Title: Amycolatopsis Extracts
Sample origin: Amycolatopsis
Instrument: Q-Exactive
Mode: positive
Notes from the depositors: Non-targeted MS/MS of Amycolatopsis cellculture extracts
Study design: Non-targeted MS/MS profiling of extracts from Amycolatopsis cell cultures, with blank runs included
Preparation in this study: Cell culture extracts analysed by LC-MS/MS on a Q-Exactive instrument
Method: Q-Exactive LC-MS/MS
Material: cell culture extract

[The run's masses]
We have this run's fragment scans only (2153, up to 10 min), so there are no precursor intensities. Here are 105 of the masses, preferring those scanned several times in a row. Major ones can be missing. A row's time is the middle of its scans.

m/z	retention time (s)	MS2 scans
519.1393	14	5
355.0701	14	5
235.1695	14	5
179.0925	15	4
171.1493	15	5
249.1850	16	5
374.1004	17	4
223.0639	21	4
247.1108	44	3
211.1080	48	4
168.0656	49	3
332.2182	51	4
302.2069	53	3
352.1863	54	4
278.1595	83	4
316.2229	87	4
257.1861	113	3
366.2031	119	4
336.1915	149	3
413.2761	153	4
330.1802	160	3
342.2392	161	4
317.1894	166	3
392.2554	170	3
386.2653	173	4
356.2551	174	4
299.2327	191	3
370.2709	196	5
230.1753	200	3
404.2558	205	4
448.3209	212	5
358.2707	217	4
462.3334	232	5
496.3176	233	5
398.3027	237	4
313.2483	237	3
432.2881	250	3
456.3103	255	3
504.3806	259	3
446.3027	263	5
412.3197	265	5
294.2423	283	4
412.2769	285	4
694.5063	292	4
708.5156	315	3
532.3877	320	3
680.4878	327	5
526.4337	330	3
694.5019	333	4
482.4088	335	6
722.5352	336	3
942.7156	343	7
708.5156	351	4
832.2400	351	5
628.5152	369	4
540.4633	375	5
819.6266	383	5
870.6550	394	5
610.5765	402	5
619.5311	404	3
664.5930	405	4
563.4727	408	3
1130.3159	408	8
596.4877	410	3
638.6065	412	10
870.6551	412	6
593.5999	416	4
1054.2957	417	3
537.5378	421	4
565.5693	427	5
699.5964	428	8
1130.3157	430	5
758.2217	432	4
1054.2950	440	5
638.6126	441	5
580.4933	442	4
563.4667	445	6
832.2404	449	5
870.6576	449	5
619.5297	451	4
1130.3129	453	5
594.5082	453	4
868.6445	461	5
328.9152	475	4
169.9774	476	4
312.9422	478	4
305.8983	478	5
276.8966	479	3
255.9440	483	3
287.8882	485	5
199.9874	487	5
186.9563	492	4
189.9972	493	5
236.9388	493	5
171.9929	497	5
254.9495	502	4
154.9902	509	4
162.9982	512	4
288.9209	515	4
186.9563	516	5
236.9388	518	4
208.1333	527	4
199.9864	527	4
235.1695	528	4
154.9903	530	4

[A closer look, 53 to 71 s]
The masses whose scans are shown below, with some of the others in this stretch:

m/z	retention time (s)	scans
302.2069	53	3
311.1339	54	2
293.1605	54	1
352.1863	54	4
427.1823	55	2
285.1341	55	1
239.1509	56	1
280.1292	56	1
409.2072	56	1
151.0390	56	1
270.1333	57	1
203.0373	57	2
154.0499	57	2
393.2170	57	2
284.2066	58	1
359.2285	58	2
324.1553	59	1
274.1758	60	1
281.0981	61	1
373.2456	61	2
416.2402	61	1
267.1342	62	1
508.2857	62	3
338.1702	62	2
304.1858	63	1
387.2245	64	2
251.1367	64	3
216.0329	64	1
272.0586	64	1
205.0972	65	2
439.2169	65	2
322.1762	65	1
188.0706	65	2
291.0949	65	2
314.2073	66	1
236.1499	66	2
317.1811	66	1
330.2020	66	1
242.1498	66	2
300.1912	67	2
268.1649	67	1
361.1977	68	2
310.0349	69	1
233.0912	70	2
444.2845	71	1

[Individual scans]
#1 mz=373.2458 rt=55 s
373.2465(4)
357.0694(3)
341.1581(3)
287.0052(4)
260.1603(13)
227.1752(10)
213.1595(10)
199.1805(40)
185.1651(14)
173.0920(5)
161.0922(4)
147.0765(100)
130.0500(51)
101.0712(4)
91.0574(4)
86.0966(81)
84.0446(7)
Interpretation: Fragments: 147.0765 C5H11N2O3+, 86.0966 C5H12N+. Ion C17H33N4O5+, likely [M+H]+ of C17H32N4O5; structure open. Estimated probability 0.97.

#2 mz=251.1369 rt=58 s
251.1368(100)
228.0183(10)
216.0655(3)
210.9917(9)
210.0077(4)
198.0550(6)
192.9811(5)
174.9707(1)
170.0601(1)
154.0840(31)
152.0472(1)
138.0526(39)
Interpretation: Ion C11H20N2NaO3+, likely [M+Na]+ of C11H20N2O3; structure open. Estimated probability 0.93. Likely class: Carboxylic acids and derivatives. This ion alone may not settle the call.

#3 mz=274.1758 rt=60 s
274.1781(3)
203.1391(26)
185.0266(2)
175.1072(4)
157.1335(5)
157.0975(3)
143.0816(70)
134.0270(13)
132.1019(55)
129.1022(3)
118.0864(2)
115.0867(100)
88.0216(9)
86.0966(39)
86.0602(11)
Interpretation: Peaks explained: 143.0816 C6H11N2O2+, 115.0867 C5H11N2O+. Ion C12H24N3O4+, likely [M+H]+ of C12H23N3O4; structure open. Estimated probability 0.99.
Structure candidates for C12H23N3O4 [M+H]+, most likely first:
  Ala-Ala-Leu, CC(C)CC(NC(=O)C(C)NC(=O)C(C)N)C(=O)O, p=19%
  Ala-Ala-Ile, CCC(C)C(NC(=O)C(C)NC(=O)C(C)N)C(=O)O, p=14%
  none of these, p=67%

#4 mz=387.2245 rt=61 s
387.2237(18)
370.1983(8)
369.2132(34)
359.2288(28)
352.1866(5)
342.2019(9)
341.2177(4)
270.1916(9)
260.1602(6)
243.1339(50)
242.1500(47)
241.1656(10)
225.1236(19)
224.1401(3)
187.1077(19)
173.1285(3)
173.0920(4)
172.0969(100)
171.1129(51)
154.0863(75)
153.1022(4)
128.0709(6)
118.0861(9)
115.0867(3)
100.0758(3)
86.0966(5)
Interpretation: Assigned product ions: 172.0969 C8H14NO3+, 171.1129 C8H15N2O2+, 154.0863 C8H12NO2+. Ion C17H31N4O6+, likely [M+H]+ of C17H30N4O6; structure open. Estimated probability 0.87.

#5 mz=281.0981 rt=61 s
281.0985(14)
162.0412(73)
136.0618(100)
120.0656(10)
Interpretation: Fragment formulas: 162.0412 C6H4N5O+, 136.0618 C5H6N5+, 120.0656 C4H10NO3+. Tentatively 3-hydroxy-2-(7H-purin-6-ylcarbamoylamino)butanoic acid, CC(O)C(NC(=O)Nc1ncnc2nc[nH]c12)C(=O)O (C10H12N6O4, [M+H]+). Estimated probability 0.66.
Structure candidates for C10H12N6O4 [M+H]+, most likely first:
  3-hydroxy-2-(7H-purin-6-ylcarbamoylamino)butanoic acid, CC(O)C(NC(=O)Nc1ncnc2nc[nH]c12)C(=O)O, p=66%
  none of these, p=34%

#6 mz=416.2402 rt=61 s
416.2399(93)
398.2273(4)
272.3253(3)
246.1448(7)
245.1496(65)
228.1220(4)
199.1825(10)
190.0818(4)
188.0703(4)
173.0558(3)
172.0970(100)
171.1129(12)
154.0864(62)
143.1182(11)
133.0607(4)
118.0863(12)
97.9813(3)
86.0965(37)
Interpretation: Small ions: 154.0864 C8H12NO2+, 143.1182 C7H15N2O+, 118.0863 C5H12NO2+, 86.0965 C5H12N+. Commonly read as 86.0965 (leucine or isoleucine immonium), though other structures fit. Candidate ion formulas, none certain: C19H34N3O7+, score 0.47.

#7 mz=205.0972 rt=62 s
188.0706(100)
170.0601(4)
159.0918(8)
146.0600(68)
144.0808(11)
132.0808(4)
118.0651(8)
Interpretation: Peaks explained: 188.0706 C11H10NO2+, 159.0918 C10H11N2+, 146.0600 C9H8NO+, 144.0808 C10H10N+, 132.0808 C9H10N+, 118.0651 C8H8N+. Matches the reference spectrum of Tryptophan. Formula C11H12N2O2, ion [M+H]+, structure NC(Cc1c[nH]c2ccccc12)C(=O)O. Alternative with the same formula: O=C(O)CNCc1c[nH]c2ccccc12. Compound class: Indoles and derivatives.

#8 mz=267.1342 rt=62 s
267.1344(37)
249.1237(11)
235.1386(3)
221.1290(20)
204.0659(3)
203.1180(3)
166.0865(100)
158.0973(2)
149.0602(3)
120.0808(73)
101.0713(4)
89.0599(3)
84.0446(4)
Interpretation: Neutral losses: H2O to 249.1237, CH2O2 to 221.1290. Assigned ions: 249.1237 C13H17N2O3+, 221.1290 C12H17N2O2+, 166.0865 C9H12NO2+, 120.0808 C8H10N+, 101.0713 C4H9N2O+, 84.0446 C4H6NO+. [M+H]+ of C13H18N2O4; probably H-Thr-Phe-OH, CC(O)C(N)C(=O)NC(Cc1ccccc1)C(=O)O or a near isomer. Estimated probability 0.86. Likely class: Carboxylic acids and derivatives.

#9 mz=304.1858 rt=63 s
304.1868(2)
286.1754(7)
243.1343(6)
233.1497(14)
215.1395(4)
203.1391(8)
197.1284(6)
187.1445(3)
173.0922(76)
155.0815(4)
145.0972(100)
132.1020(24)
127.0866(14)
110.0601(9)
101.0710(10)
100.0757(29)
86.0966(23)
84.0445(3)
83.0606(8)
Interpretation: Fragment formulas: 233.1497 C10H21N2O4+, 173.0922 C7H13N2O3+, 145.0972 C6H13N2O2+, 132.1020 C6H14NO2+, 100.0757 C5H10NO+, 86.0966 C5H12N+. Ion C13H26N3O5+, likely [M+H]+ of C13H25N3O5; structure open. Estimated probability 0.99. Likely class: Polypeptides.
Structure candidates for C13H25N3O5 [M+H]+, most likely first:
  Ala-Thr-Leu, CC(C)CC(NC(=O)C(NC(=O)C(C)N)C(C)O)C(=O)O, p=11%
  Thr-Ala-Leu, CC(C)CC(NC(=O)C(C)NC(=O)C(N)C(C)O)C(=O)O, p=6%
  Ala-Thr-Ile, CCC(C)C(NC(=O)C(NC(=O)C(C)N)C(C)O)C(=O)O, p=4%
  none of these, p=79%

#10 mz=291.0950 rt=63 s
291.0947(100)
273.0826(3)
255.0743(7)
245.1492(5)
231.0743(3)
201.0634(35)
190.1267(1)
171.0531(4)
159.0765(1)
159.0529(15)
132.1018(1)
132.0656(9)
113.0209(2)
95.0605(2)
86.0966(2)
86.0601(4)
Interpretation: Assigned ions: 231.0743 C10H12N2NaO3+, 201.0634 C9H10N2NaO2+, 171.0531 C8H8N2NaO+, 159.0529 C7H8N2NaO+, 132.0656 C5H10NO3+, 86.0601 C4H8NO+. Ion C12H16N2NaO5+, likely [M+Na]+ of C12H16N2O5; structure open. Estimated probability 0.94.

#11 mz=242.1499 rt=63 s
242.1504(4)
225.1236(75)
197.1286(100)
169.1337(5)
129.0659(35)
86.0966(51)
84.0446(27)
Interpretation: Fragment formulas: 225.1236 C11H17N2O3+, 197.1286 C10H17N2O2+, 169.1337 C9H17N2O+, 129.0659 C5H9N2O2+, 86.0966 C5H12N+, 84.0446 C4H6NO+. The ion is C11H20N3O3+. Estimated probability 1.00. Likely class: Carboxylic acids and derivatives.

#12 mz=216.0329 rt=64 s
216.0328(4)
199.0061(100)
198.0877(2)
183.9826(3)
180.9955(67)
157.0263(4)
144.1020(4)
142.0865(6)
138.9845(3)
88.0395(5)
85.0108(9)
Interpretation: Peaks explained: 199.0061 C8H7O4S+, 180.9955 C8H5O3S+. Ion formula probably C8H10NO4S+. Estimated probability 0.79.

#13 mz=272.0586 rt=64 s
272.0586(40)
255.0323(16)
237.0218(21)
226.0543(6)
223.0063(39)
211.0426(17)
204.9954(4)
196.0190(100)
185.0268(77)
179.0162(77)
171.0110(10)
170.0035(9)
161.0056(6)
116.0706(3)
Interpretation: Assigned ions: 185.0268 C8H9O3S+, 179.0162 C9H7O2S+. Ion formula probably C11H14NO5S+. Estimated probability 0.64.

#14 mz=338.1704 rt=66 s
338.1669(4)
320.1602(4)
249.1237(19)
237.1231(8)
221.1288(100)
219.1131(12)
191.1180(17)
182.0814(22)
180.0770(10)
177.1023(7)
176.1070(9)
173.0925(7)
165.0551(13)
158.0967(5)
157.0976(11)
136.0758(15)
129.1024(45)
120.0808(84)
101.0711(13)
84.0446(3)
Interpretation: Assigned ions: 221.1288 C12H17N2O2+, 182.0814 C9H12NO3+, 129.1024 C6H13N2O+, 120.0808 C8H10N+. Ion C16H24N3O5+, likely [M+H]+ of C16H23N3O5; structure open. Estimated probability 0.97.

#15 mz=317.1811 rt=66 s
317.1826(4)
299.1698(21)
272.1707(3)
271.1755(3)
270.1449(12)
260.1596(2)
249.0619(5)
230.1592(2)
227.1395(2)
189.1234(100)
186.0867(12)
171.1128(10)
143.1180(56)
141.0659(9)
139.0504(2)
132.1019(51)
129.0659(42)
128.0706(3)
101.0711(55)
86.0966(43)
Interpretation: Fragments: 189.1234 C8H17N2O3+, 143.1180 C7H15N2O+. Ion C13H25N4O5+, likely [M+H]+ of C13H24N4O5; structure open. Estimated probability 0.96. Likely class: Polypeptides.

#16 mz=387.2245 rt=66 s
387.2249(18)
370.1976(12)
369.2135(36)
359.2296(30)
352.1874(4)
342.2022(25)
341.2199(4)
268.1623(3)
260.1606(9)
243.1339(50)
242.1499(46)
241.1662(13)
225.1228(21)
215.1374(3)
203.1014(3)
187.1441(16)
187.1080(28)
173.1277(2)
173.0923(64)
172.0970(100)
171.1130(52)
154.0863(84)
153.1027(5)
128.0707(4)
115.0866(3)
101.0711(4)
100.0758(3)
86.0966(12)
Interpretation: Ion C17H31N4O6+, likely [M+H]+ of C17H30N4O6; structure open. Estimated probability 0.86.

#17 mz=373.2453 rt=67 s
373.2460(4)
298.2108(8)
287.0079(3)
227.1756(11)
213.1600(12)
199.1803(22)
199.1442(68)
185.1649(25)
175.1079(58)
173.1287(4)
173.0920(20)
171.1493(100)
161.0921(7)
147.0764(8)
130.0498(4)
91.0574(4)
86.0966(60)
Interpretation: Ion C17H33N4O5+, likely [M+H]+ of C17H32N4O5; structure open. A better scan would help confirm this. Estimated probability 0.84.

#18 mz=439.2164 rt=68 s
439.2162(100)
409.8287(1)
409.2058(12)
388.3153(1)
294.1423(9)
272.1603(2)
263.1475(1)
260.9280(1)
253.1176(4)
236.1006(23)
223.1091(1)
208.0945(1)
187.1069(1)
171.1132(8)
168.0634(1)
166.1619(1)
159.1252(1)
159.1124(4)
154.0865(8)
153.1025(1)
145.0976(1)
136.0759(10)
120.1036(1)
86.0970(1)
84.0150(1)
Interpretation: Neutral losses: CH2O to 409.2058. Small ions: 154.0865 C8H12NO2+, 136.0759 C8H10NO+. Commonly read as 136.0759 (tyrosine immonium), though other structures fit.

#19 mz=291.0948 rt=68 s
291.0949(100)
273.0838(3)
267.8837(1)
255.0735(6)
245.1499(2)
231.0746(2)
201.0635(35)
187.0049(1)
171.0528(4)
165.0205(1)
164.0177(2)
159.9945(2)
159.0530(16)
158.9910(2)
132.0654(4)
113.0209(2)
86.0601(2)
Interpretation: Assigned product ions: 201.0635 C9H10N2NaO2+, 159.0530 C7H8N2NaO+. Ion C12H16N2NaO5+, likely [M+Na]+ of C12H16N2O5; structure open. Estimated probability 0.95.

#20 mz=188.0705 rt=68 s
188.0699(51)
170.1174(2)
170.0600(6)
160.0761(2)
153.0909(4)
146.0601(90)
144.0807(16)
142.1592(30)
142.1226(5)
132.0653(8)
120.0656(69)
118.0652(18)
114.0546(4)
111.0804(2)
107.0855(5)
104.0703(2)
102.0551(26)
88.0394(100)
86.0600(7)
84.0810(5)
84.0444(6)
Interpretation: Elutes with scan 7, and together they fit one molecule, C11H12N2O2, as [M+H]+ there and [M+H-NH3]+ here. So this ion is probably C11H10NO2+.

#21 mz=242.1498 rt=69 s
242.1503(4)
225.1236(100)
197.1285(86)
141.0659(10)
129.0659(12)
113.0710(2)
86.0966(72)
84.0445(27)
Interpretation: The ion is C11H20N3O3+. Estimated probability 1.00. Likely class: Carboxylic acids and derivatives.

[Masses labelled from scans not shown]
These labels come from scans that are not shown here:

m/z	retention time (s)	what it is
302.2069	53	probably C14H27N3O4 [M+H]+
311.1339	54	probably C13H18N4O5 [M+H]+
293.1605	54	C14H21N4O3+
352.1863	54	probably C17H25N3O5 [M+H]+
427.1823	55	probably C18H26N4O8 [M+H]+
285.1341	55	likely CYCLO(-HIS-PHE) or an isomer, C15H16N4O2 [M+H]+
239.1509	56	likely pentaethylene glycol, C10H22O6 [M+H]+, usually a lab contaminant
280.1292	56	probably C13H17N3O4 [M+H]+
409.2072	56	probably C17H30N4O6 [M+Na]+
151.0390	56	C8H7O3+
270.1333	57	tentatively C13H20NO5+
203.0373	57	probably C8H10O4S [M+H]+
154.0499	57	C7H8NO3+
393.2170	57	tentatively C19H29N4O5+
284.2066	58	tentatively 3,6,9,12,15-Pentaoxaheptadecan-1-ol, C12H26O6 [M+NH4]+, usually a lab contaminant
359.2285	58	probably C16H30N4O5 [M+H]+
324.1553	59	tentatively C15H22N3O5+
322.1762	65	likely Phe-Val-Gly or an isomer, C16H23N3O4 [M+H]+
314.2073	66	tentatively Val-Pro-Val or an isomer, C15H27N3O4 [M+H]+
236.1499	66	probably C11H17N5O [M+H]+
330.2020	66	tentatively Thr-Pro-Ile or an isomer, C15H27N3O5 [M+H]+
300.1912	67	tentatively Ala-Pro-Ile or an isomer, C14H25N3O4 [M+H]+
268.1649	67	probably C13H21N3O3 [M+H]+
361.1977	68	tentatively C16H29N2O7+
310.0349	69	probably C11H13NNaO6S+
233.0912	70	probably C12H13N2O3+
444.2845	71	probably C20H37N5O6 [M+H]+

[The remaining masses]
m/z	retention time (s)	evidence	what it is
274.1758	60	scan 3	probably C12H23N3O4 [M+H]+
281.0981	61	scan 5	tentatively 3-hydroxy-2-(7H-purin-6-ylcarbamoylamino)butanoic acid, C10H12N6O4 [M+H]+
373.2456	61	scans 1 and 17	probably C17H32N4O5 [M+H]+
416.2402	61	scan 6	unknown
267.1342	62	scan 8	likely H-Thr-Phe-OH or an isomer, C13H18N2O4 [M+H]+
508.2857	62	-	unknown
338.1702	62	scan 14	probably C16H23N3O5 [M+H]+
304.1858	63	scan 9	probably C13H25N3O5 [M+H]+
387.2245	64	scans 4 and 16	probably C17H30N4O6 [M+H]+
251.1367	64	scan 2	probably C11H20N2O3 [M+Na]+
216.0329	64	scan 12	tentatively C8H10NO4S+
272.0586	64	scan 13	tentatively C11H14NO5S+
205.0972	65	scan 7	putatively Tryptophan or an isomer, C11H12N2O2 [M+H]+
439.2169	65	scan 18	unknown
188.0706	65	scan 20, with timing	probably [M+H-NH3]+ of the molecule that gives 205.0972 (putatively Tryptophan or an isomer)
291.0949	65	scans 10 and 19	probably C12H16N2O5 [M+Na]+
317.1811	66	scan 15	probably C13H24N4O5 [M+H]+
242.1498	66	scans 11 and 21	C11H20N3O3+

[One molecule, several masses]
- At 65 s, 2 masses probably come from one molecule, putatively Tryptophan or an isomer (C11H12N2O2): 205.0972 [M+H]+ and 188.0706 [M+H-NH3]+.